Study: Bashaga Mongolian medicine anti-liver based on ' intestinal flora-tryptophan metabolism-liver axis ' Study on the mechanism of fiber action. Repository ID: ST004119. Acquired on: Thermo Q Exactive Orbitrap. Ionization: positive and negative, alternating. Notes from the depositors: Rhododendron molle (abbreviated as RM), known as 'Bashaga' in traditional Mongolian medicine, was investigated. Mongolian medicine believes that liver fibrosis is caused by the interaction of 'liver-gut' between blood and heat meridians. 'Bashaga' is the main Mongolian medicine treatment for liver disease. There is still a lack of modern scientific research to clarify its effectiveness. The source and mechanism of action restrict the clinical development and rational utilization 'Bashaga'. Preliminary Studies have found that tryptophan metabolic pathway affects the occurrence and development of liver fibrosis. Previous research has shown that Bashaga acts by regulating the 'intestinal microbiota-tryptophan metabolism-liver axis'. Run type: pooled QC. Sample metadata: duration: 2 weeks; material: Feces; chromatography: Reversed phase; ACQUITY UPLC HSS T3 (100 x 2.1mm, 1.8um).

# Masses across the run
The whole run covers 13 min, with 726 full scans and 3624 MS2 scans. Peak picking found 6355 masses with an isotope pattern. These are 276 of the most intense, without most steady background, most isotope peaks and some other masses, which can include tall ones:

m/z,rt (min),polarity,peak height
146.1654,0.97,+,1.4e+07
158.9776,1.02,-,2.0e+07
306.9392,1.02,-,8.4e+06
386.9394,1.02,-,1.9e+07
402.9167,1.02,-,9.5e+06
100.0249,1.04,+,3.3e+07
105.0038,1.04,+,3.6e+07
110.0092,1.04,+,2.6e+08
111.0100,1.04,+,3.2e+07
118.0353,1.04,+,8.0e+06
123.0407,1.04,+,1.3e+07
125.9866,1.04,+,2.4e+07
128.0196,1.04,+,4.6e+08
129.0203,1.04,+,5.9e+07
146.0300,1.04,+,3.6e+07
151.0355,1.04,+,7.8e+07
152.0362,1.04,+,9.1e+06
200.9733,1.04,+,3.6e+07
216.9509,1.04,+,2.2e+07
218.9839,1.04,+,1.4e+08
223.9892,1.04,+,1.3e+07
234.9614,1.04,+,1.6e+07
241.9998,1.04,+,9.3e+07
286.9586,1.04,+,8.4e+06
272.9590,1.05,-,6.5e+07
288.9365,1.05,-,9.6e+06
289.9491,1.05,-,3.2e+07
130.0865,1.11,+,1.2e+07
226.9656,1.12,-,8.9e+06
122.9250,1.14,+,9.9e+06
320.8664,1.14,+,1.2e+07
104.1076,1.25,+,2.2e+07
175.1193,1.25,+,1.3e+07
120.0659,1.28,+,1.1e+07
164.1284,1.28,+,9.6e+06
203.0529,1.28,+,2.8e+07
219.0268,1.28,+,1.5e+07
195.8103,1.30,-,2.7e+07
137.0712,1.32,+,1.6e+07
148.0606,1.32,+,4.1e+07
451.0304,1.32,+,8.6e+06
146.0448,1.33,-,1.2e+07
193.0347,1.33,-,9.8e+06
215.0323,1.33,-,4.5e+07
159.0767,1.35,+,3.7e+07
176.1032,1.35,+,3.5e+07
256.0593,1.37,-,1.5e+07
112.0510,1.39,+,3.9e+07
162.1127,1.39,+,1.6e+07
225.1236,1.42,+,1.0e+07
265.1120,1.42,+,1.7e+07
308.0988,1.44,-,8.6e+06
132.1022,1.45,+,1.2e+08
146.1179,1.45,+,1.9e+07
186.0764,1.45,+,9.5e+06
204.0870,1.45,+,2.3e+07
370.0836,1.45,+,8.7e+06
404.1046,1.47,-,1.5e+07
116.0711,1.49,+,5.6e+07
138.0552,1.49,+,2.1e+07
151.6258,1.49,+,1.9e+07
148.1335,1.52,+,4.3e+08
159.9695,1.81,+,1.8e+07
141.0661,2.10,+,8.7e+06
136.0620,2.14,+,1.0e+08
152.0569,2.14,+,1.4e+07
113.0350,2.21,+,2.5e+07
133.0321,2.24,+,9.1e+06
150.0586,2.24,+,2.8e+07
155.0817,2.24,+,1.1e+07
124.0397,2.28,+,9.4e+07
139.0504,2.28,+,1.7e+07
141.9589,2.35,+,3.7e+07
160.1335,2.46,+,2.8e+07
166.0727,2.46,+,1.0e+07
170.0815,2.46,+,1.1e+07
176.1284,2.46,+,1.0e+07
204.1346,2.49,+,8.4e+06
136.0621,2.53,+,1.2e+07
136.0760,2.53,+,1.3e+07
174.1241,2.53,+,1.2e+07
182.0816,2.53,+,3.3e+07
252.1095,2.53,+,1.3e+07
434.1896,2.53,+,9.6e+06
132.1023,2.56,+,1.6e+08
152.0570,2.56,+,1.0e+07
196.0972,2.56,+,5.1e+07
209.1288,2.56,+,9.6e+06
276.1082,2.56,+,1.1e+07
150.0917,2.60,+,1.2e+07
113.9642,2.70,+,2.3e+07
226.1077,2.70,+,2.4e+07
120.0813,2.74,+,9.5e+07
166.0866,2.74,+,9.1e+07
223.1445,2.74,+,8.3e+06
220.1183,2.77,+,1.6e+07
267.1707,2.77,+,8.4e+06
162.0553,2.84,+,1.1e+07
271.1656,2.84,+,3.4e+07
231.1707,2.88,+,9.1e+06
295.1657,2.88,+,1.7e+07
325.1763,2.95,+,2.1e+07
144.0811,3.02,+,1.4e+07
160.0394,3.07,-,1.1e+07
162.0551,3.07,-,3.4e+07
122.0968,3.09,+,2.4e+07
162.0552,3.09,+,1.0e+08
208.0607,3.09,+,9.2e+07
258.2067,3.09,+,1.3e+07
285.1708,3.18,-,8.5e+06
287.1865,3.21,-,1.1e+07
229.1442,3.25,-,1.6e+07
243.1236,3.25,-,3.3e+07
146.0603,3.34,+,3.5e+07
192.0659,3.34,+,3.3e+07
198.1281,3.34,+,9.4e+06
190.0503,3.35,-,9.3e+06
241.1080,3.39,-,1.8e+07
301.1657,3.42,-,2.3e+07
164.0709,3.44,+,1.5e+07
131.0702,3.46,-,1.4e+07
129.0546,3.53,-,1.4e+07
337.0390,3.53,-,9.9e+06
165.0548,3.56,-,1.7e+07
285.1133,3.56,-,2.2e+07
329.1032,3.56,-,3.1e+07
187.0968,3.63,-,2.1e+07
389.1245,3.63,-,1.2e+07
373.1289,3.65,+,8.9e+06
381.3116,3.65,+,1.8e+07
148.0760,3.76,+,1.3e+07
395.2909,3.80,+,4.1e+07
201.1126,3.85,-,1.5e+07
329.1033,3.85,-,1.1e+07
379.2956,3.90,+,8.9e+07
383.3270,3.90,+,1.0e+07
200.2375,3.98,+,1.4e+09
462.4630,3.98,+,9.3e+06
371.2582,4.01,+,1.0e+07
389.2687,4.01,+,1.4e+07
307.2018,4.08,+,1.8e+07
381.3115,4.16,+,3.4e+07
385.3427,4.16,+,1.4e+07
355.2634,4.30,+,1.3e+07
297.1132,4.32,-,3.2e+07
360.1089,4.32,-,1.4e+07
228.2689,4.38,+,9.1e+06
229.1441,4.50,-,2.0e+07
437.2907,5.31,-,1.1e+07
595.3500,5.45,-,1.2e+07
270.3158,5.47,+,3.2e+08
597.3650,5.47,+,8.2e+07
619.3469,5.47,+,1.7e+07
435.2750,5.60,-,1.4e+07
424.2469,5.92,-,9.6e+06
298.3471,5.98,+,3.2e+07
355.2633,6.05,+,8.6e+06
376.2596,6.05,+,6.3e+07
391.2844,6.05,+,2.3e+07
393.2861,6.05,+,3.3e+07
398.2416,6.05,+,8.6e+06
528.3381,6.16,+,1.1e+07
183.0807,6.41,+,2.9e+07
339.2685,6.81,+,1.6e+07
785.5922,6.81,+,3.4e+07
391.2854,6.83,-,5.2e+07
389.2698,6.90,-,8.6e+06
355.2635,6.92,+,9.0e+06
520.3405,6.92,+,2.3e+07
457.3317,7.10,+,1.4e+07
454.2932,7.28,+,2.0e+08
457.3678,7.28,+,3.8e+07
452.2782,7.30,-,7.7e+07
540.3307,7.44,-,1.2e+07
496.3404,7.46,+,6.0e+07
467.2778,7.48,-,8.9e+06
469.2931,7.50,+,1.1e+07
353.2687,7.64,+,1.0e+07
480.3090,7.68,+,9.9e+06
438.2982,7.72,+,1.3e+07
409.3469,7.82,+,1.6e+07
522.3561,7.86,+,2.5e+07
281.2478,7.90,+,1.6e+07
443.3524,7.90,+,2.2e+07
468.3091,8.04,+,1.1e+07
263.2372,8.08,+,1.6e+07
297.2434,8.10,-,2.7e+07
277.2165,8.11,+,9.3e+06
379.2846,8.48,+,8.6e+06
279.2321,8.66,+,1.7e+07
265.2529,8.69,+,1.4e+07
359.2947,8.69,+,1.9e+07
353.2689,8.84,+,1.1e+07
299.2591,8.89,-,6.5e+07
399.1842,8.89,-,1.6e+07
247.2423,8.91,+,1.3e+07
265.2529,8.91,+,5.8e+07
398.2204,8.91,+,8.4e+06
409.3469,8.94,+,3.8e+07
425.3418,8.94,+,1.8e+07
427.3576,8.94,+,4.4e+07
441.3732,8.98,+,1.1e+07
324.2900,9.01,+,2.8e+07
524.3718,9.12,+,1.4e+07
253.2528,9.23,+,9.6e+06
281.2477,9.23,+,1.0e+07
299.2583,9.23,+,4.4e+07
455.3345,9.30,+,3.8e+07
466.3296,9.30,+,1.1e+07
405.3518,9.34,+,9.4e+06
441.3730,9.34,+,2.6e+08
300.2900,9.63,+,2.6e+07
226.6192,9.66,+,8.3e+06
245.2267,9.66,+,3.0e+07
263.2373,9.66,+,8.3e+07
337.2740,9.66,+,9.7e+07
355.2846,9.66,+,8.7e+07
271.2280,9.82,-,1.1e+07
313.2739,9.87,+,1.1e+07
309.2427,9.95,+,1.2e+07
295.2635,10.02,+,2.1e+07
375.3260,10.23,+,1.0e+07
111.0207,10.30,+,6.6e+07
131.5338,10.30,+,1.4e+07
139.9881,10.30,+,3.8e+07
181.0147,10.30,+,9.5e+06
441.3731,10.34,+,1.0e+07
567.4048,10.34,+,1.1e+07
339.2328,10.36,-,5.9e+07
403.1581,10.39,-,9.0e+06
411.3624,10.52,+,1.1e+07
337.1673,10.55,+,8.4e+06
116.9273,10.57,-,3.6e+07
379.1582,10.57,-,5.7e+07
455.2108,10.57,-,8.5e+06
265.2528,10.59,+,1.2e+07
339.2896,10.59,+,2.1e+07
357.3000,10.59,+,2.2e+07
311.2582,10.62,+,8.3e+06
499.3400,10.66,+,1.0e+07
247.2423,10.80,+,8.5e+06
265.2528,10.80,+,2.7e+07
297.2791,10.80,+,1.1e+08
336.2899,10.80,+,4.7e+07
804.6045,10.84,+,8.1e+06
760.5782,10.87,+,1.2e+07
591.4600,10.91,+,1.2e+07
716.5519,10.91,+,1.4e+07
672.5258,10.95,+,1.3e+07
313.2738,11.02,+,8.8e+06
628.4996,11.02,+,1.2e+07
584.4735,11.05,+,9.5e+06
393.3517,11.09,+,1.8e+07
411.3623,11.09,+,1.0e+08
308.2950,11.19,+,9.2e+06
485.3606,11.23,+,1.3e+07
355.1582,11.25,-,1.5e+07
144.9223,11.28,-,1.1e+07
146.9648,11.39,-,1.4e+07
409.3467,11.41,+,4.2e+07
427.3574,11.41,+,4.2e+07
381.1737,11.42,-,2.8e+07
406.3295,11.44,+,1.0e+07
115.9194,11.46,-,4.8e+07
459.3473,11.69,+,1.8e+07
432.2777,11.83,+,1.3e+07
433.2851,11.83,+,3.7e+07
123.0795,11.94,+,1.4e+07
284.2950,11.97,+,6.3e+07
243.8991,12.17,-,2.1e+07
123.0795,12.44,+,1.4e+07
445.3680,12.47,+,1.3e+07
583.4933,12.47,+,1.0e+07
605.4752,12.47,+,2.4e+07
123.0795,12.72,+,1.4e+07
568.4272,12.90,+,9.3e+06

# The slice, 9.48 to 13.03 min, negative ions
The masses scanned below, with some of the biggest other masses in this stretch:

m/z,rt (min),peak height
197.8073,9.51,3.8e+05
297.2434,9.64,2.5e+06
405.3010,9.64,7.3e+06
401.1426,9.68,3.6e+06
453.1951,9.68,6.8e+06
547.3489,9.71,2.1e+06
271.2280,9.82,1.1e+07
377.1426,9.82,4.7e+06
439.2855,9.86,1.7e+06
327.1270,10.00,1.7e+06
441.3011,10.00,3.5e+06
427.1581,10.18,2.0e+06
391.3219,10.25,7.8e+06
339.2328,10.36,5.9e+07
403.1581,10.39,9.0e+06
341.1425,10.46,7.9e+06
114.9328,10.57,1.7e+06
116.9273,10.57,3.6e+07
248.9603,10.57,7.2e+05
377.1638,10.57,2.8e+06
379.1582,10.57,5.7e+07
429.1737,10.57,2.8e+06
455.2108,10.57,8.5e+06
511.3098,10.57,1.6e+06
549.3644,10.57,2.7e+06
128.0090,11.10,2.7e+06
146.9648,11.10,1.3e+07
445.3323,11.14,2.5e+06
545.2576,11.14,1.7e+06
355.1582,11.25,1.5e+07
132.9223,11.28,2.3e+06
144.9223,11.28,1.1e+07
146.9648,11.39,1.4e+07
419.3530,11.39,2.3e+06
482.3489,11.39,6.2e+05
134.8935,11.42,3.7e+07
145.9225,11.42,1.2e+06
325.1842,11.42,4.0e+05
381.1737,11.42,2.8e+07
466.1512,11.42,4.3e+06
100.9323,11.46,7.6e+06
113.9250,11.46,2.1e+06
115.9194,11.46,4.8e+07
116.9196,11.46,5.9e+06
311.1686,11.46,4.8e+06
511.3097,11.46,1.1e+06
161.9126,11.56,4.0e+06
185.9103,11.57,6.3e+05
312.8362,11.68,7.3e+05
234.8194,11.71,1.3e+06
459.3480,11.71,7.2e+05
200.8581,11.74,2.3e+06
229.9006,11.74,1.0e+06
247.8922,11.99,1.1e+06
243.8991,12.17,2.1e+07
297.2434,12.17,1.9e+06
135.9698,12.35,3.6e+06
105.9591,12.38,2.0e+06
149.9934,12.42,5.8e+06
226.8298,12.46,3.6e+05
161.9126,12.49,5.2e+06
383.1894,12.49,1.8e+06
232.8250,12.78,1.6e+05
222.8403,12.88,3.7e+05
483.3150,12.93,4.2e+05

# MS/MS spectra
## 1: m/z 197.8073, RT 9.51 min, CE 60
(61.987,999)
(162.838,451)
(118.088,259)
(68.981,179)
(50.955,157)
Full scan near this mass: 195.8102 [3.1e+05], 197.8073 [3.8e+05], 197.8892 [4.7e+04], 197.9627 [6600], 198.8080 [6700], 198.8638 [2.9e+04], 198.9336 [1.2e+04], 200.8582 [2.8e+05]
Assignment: Reads as inorganic or metal-containing ion. Confidence 0.65.

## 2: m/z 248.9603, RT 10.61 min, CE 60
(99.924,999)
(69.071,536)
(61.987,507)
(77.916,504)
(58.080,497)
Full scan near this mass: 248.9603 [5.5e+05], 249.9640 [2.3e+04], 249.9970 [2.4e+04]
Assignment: Reads as inorganic or metal-containing ion. Confidence 0.65.

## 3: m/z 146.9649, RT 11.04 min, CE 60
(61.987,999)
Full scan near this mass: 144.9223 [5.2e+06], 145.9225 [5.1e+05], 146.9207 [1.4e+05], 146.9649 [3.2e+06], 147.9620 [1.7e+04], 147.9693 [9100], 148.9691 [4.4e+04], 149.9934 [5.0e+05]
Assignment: Reads as inorganic or metal-containing ion. Confidence 0.65.

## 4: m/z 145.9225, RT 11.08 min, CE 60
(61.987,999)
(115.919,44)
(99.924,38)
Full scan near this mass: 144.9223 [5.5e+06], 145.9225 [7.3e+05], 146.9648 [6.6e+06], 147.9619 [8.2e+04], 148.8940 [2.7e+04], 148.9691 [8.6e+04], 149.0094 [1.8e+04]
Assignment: Reads as inorganic or metal-containing ion. Confidence 0.80.

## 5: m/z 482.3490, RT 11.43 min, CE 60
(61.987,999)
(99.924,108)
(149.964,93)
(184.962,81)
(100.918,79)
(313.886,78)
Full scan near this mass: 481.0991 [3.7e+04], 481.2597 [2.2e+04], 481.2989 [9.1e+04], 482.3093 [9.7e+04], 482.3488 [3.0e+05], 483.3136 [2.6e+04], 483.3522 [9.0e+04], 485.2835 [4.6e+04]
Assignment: Ion formula probably C27H48NO6-. A better scan would help confirm this.

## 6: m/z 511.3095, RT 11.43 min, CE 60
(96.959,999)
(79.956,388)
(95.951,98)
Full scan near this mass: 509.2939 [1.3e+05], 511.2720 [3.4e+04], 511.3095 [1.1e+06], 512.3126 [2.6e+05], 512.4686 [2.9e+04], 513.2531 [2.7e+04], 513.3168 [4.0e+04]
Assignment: The ion is C28H47O6S-. Another ion of the same compound would help confirm this.

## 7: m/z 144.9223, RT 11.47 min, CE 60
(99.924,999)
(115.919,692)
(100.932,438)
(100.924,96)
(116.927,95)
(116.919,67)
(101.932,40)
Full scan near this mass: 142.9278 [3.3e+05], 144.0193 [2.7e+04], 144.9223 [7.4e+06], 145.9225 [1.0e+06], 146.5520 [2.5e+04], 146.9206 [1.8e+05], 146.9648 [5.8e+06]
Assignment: Reads as inorganic or metal-containing ion. Confidence 0.80.

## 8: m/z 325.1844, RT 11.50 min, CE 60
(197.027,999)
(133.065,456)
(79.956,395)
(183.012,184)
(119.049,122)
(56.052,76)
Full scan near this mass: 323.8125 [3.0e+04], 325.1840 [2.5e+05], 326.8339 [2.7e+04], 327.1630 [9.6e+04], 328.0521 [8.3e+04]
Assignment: Ion formula probably C18H29O3S-. A better scan would help confirm this.

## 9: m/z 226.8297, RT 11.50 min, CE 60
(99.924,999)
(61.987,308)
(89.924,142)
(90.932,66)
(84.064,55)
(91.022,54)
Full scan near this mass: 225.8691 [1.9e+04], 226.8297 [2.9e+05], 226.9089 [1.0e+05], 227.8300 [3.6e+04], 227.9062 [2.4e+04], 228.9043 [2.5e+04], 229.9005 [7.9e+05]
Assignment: Reads as inorganic or metal-containing ion. Confidence 0.80.

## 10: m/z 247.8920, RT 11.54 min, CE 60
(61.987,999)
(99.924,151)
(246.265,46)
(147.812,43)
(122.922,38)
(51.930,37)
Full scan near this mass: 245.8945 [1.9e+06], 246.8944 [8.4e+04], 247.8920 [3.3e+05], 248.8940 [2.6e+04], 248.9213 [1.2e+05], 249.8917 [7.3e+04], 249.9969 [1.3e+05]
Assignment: Reads as inorganic or metal-containing ion. Confidence 0.65.

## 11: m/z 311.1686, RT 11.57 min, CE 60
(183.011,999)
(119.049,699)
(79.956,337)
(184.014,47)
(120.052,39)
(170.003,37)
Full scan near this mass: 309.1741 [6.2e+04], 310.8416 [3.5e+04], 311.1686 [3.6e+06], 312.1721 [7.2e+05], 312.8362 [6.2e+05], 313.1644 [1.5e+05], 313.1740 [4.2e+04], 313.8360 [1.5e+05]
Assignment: The ion is C17H27O3S-. A better scan would help confirm this.

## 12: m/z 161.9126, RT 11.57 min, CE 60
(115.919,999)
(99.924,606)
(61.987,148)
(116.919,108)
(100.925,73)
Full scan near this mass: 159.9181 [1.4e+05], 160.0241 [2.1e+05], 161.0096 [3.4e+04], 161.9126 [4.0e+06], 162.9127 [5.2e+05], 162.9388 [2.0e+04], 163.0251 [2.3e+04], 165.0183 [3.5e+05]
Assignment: Reads as inorganic or metal-containing ion. Confidence 0.80.

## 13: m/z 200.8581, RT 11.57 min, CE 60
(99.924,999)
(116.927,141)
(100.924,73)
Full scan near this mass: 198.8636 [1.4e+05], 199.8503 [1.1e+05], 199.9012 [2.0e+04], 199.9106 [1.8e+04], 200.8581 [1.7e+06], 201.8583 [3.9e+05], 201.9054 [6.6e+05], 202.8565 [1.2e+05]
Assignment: Reads as inorganic or metal-containing ion. Confidence 0.80.

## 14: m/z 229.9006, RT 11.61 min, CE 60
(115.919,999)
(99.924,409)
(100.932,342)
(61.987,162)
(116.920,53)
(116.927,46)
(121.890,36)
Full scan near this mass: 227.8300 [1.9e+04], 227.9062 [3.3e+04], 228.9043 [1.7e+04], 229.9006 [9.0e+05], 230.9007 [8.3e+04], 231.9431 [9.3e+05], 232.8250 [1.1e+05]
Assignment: Reads as inorganic or metal-containing ion. Confidence 0.80.

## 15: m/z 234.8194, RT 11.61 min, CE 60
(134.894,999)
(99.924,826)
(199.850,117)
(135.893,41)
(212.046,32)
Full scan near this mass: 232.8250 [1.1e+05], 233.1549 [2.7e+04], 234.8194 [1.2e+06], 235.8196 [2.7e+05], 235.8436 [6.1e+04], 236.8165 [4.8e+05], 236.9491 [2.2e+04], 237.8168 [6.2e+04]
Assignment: Reads as inorganic or metal-containing ion. Confidence 0.80.

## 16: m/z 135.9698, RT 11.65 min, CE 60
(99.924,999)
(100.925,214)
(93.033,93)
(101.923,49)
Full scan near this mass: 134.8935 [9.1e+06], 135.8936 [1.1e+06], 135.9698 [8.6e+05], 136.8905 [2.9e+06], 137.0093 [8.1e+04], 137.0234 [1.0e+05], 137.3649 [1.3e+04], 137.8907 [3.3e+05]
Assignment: Reads as inorganic or metal-containing ion. Confidence 0.80. The spectrum may be mixed.

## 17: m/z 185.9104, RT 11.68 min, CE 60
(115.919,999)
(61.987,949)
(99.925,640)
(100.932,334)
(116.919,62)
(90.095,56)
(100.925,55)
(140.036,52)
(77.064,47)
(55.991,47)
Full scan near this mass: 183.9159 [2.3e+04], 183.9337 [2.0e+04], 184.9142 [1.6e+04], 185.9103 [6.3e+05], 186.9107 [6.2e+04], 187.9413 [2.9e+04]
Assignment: Reads as inorganic or metal-containing ion. Confidence 0.80.

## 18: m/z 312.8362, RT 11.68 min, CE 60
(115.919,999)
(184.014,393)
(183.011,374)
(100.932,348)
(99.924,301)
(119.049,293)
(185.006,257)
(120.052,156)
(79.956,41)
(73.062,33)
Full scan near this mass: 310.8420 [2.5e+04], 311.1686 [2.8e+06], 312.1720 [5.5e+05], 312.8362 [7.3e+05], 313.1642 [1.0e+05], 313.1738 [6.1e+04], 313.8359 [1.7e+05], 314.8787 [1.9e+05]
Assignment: Reads as inorganic or metal-containing ion. A better scan would help confirm this. Confidence 0.78.

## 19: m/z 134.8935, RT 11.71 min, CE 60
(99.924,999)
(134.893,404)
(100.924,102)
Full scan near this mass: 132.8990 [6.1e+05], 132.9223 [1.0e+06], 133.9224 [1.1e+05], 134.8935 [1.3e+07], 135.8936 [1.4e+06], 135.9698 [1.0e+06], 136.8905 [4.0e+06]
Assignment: Reads as inorganic or metal-containing ion. A better scan would help confirm this. Confidence 0.78.

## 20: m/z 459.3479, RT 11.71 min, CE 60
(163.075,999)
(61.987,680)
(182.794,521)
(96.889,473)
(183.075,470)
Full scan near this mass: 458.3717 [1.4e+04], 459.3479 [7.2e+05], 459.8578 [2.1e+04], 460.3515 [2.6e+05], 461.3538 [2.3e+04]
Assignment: Ion formula probably C29H47O4-. A better scan would help confirm this. Much of the strong signal is not assigned to this ion.

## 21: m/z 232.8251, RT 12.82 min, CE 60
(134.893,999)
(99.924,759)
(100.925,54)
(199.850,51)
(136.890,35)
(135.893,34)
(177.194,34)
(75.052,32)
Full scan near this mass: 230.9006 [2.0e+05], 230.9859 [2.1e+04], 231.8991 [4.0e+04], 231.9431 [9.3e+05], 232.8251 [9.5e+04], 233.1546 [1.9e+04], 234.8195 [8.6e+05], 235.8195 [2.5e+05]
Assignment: Reads as inorganic or metal-containing ion. Confidence 0.80.

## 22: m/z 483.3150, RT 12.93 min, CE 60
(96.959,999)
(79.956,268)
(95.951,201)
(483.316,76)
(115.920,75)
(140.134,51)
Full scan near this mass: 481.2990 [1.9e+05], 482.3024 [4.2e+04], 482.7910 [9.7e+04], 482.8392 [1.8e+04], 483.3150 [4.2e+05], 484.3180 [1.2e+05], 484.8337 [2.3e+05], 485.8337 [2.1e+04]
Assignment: Ion formula probably C27H47O5S-. Another ion of the same compound would help confirm this.

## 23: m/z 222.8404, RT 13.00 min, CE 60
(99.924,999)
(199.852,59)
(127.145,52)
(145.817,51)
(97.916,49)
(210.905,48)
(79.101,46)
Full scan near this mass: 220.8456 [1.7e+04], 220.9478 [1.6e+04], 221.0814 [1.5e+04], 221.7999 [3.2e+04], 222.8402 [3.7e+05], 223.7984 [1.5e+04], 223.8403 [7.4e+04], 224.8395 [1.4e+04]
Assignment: Reads as inorganic or metal-containing ion. Confidence 0.65.

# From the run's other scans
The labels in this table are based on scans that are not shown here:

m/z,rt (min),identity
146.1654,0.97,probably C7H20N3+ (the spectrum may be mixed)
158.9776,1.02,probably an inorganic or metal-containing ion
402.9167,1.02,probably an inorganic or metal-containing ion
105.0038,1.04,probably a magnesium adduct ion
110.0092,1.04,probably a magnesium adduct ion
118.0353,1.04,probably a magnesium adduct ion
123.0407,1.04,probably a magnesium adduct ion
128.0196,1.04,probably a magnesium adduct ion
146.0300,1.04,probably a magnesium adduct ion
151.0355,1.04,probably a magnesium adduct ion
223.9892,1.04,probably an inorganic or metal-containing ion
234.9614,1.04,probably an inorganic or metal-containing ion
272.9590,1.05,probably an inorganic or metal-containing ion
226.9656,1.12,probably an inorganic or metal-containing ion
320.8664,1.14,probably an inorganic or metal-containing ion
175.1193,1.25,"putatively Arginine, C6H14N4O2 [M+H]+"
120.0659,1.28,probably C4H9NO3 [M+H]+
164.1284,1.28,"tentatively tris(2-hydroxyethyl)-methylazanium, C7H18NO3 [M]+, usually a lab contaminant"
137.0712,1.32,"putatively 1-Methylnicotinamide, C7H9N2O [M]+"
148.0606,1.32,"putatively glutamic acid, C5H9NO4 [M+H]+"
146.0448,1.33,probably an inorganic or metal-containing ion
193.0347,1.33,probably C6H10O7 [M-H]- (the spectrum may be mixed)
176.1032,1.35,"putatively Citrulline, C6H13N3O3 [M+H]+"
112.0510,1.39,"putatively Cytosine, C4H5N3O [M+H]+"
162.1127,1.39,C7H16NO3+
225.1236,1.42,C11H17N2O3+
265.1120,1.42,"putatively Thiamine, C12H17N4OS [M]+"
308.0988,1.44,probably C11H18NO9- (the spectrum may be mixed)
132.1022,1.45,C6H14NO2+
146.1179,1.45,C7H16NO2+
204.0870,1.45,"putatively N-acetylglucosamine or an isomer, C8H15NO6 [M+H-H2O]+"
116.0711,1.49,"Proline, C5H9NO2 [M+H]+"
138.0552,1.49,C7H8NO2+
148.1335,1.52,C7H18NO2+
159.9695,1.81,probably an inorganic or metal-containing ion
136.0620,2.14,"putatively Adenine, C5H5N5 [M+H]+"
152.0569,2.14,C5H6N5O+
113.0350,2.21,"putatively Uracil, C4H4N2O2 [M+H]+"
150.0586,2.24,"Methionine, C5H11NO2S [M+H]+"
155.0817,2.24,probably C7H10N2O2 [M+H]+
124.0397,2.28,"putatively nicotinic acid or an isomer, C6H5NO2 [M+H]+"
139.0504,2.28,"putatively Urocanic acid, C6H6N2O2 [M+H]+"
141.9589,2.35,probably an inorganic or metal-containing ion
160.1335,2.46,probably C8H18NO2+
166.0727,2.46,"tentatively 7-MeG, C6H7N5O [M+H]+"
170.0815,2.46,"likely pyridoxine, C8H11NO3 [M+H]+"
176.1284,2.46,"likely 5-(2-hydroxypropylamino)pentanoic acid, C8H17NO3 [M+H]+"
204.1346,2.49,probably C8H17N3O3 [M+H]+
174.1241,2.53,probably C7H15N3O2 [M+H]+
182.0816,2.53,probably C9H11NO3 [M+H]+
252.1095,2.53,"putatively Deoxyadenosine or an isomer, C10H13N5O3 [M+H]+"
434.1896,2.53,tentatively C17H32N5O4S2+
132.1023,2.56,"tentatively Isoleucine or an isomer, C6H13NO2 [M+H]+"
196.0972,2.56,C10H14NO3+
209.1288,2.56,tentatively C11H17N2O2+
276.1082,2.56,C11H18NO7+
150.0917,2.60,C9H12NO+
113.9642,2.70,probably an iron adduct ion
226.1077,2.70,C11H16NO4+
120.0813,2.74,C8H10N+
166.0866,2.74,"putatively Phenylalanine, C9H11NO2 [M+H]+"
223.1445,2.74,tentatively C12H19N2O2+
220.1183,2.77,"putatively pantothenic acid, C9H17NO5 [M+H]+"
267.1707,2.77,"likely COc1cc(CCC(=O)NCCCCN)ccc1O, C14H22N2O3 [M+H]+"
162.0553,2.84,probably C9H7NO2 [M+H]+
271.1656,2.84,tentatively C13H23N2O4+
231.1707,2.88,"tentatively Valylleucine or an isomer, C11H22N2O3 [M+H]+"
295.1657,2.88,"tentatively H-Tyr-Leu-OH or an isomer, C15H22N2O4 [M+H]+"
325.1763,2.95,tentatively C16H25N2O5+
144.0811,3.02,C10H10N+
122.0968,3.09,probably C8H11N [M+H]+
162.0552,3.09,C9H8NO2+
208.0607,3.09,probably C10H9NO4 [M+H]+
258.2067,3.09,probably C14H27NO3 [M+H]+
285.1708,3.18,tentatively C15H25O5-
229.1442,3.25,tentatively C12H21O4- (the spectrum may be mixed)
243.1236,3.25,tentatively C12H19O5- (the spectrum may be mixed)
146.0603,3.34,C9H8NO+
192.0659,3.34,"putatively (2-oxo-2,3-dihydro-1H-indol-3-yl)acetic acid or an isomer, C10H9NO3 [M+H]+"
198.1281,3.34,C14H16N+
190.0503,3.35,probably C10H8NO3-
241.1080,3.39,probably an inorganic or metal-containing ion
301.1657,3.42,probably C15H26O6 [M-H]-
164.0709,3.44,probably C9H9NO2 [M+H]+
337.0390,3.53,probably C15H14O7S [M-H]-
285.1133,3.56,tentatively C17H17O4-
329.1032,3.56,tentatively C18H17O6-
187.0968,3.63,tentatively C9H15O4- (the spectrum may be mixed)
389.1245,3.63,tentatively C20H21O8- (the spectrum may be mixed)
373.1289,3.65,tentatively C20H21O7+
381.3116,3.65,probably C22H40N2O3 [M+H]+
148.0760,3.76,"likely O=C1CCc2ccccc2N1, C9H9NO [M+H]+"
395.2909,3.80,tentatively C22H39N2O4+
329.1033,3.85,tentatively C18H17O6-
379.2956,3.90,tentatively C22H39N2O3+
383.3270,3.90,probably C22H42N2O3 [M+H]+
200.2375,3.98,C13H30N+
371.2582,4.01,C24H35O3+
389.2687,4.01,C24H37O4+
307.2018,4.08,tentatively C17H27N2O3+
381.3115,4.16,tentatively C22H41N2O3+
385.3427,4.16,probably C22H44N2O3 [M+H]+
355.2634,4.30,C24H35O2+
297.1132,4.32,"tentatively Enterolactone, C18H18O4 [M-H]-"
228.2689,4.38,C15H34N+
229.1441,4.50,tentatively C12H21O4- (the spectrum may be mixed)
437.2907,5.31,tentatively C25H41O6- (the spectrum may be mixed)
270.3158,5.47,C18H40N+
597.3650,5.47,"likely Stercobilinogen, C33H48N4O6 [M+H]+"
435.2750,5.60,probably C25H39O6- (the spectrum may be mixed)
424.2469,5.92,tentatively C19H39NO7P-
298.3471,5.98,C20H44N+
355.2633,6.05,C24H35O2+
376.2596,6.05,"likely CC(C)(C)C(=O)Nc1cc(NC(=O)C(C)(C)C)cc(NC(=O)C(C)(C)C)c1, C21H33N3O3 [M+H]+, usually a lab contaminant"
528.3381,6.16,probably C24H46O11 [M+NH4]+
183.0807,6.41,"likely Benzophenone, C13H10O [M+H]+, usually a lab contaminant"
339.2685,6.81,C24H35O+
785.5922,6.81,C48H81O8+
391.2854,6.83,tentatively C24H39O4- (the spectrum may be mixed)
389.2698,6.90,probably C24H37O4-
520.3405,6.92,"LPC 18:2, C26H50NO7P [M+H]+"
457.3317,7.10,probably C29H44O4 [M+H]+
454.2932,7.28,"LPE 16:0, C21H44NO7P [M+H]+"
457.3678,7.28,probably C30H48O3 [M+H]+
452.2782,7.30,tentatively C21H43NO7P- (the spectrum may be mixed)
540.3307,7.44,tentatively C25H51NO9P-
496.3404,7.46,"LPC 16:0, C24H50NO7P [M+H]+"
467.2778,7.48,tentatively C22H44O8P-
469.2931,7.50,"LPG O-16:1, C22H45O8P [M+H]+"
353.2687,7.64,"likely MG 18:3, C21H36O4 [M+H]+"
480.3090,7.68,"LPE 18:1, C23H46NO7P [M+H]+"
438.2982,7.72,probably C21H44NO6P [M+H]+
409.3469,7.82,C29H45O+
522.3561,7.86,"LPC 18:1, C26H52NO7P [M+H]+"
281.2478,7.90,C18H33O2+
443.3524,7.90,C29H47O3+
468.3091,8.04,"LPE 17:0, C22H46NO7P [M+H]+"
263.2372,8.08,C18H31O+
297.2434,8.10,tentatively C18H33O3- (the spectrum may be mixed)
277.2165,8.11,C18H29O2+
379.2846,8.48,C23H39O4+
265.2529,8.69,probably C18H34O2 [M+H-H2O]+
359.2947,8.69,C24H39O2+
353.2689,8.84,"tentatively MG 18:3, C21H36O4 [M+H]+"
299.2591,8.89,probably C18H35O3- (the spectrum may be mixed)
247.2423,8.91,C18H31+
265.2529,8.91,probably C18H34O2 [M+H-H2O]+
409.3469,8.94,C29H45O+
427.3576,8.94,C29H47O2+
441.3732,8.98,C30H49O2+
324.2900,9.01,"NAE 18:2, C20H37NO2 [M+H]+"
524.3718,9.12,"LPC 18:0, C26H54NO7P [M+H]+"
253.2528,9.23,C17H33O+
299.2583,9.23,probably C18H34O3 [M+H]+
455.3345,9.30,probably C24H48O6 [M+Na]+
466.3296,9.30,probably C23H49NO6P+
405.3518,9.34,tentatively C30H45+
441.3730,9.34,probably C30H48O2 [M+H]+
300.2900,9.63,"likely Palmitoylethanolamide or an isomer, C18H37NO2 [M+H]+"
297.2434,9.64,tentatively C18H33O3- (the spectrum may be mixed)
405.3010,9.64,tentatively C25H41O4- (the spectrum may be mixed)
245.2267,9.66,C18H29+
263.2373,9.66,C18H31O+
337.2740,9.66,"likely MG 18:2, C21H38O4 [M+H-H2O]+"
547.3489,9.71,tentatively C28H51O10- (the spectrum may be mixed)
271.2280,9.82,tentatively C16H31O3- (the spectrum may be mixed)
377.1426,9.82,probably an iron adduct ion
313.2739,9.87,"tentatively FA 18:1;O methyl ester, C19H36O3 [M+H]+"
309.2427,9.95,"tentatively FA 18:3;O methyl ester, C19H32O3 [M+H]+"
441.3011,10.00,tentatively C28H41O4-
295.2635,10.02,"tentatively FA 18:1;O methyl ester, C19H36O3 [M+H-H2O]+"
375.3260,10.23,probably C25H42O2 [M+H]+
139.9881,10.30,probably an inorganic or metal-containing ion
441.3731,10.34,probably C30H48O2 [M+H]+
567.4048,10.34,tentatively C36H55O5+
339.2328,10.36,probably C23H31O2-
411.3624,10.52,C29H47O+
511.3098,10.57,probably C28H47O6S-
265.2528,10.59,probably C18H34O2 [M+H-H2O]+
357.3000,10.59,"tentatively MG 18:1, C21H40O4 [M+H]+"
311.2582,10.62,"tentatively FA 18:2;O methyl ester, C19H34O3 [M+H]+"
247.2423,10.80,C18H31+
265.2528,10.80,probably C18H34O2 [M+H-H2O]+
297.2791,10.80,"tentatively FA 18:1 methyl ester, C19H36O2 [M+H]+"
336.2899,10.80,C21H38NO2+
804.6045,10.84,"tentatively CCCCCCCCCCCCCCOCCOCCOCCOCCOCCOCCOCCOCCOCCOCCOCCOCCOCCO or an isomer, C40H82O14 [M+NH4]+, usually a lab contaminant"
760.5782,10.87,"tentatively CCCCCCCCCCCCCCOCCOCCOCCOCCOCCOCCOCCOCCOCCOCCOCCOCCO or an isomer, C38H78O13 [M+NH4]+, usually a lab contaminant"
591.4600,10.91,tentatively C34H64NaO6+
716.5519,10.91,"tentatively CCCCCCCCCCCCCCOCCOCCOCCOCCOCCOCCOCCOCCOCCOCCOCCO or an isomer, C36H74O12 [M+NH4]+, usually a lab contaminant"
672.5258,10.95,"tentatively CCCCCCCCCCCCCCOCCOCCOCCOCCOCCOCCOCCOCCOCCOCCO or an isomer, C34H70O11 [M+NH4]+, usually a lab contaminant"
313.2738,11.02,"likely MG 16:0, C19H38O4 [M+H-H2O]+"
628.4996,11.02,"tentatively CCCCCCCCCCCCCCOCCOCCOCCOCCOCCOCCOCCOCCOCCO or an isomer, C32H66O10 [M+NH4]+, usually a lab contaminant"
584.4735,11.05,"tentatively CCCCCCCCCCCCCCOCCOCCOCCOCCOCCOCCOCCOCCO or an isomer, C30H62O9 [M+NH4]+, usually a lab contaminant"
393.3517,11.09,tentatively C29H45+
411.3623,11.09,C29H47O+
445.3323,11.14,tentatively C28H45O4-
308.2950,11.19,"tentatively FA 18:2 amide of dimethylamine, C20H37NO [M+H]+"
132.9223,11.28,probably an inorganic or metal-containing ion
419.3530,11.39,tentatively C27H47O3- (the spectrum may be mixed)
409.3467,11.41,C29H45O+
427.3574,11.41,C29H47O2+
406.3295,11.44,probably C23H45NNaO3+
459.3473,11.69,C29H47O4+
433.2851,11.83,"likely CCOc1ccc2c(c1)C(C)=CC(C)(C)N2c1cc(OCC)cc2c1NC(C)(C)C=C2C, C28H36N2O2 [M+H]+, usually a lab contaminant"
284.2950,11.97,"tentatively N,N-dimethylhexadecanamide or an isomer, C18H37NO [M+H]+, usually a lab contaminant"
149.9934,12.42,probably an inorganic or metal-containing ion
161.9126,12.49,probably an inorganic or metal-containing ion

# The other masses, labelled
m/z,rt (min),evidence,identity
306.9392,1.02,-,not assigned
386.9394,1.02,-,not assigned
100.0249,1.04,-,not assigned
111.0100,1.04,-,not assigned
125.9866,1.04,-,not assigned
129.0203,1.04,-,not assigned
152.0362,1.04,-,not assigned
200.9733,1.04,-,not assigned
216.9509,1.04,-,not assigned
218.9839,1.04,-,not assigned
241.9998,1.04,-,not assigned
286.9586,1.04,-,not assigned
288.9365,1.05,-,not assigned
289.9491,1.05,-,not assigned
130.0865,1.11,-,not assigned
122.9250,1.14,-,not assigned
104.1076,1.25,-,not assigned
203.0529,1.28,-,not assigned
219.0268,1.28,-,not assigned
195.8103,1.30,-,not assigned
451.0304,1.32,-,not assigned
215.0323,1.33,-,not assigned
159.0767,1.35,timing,probably [M+H-NH3]+ of the molecule that gives 176.1032 (putatively Citrulline)
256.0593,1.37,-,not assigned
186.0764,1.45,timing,probably [M+H-2H2O]+ of the molecule that gives 204.0870 (putatively N-acetylglucosamine or an isomer)
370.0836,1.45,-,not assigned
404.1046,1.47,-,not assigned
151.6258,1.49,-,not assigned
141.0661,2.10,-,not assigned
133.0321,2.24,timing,probably [M+H-NH3]+ of the molecule that gives 150.0586 (Methionine)
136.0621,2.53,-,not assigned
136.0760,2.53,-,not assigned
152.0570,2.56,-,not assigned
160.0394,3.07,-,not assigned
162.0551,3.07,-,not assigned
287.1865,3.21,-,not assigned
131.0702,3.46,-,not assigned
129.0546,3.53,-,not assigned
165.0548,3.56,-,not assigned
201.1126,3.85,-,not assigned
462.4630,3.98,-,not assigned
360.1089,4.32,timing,probably [M+NO3]- of the molecule that gives 297.1132 (tentatively Enterolactone)
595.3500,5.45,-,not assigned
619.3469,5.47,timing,probably [M+Na]+ of the molecule that gives 597.3650 (likely Stercobilinogen)
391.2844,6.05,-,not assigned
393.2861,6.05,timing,"probably [M+NH4]+ of the molecule that gives 376.2596 (C21H33N3O3), usually a lab contaminant"
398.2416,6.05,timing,"probably [M+Na]+ of the molecule that gives 376.2596 (C21H33N3O3), usually a lab contaminant"
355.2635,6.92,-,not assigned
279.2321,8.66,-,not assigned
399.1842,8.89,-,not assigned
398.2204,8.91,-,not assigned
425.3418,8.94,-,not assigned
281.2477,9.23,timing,probably [M+H-H2O]+ of the molecule that gives 299.2583 (C18H34O3)
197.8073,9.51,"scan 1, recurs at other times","probably an inorganic or metal-containing ion (perhaps background, or a peak's tail)"
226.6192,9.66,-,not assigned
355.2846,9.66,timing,probably [M+H]+ of the molecule that gives 337.2740 (likely MG 18:2)
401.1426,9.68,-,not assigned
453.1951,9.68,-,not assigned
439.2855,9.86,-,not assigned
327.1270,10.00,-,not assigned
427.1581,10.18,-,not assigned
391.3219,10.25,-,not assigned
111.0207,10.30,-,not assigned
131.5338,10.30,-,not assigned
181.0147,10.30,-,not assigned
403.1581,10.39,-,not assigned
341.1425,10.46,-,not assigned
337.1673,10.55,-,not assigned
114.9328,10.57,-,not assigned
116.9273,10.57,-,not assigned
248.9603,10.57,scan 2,probably an inorganic or metal-containing ion
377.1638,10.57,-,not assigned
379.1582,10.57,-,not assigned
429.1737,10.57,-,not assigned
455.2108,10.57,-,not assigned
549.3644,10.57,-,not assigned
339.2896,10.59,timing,probably [M+H-H2O]+ of the molecule that gives 357.3000 (tentatively MG 18:1)
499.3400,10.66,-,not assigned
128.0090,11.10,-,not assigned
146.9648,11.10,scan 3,probably an inorganic or metal-containing ion
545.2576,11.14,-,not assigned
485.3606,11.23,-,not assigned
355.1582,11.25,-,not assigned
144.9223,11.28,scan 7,probably an inorganic or metal-containing ion
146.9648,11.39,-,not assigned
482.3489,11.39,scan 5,tentatively C27H48NO6-
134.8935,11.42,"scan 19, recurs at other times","probably an inorganic or metal-containing ion (perhaps background, or a peak's tail)"
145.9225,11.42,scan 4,probably an inorganic or metal-containing ion
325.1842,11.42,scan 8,tentatively C18H29O3S-
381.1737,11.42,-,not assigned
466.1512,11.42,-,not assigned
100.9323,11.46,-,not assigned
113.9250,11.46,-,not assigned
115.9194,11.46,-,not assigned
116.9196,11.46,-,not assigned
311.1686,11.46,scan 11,probably C17H27O3S-
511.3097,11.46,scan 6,probably C28H47O6S-
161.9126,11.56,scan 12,probably an inorganic or metal-containing ion
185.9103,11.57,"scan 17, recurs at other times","probably an inorganic or metal-containing ion (perhaps background, or a peak's tail)"
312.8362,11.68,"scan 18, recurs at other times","probably an inorganic or metal-containing ion (perhaps background, or a peak's tail)"
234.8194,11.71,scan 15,probably an inorganic or metal-containing ion
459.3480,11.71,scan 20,tentatively C29H47O4- (the spectrum may be mixed)
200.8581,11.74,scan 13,probably an inorganic or metal-containing ion
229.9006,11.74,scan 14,probably an inorganic or metal-containing ion
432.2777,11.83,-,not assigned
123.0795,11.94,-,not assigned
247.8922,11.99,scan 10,probably an inorganic or metal-containing ion
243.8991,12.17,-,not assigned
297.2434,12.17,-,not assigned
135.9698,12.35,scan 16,probably an inorganic or metal-containing ion
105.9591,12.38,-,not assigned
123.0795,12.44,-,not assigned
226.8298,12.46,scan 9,probably an inorganic or metal-containing ion
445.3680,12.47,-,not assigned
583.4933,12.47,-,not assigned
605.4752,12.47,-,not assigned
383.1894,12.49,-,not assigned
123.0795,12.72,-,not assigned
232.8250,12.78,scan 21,probably an inorganic or metal-containing ion
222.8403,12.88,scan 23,probably an inorganic or metal-containing ion
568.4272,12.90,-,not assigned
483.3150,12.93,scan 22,tentatively C27H47O5S-

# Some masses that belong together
- At 1.35 min, 2 masses probably come from one molecule, putatively Citrulline (C6H13N3O3): 176.1032 [M+H]+ and 159.0767 [M+H-NH3]+.
- At 1.45 min, 2 masses probably come from one molecule, putatively N-acetylglucosamine or an isomer (C8H15NO6): 204.0870 [M+H-H2O]+ and 186.0764 [M+H-2H2O]+.
- At 2.24 min, 2 masses probably come from one molecule, Methionine (C5H11NO2S): 150.0586 [M+H]+ and 133.0321 [M+H-NH3]+.
- At 4.32 min, 2 masses probably come from one molecule, tentatively Enterolactone (C18H18O4): 297.1132 [M-H]- and 360.1089 [M+NO3]-.
- At 5.47 min, 2 masses probably come from one molecule, likely Stercobilinogen (C33H48N4O6): 597.3650 [M+H]+ and 619.3469 [M+Na]+.
- At 6.05 min, 3 masses probably come from one molecule, likely CC(C)(C)C(=O)Nc1cc(NC(=O)C(C)(C)C)cc(NC(=O)C(C)(C)C)c1 (C21H33N3O3), usually a lab contaminant: 376.2596 [M+H]+, 398.2416 [M+Na]+ and 393.2861 [M+NH4]+.
- At 9.23 min, 2 masses probably come from one molecule, C18H34O3: 299.2583 [M+H]+ and 281.2477 [M+H-H2O]+.
- At 9.66 min, 2 masses probably come from one molecule, likely MG 18:2 (C21H38O4): 337.2740 [M+H-H2O]+ and 355.2846 [M+H]+.
- At 10.59 min, 2 masses probably come from one molecule, tentatively MG 18:1 (C21H40O4): 357.3000 [M+H]+ and 339.2896 [M+H-H2O]+.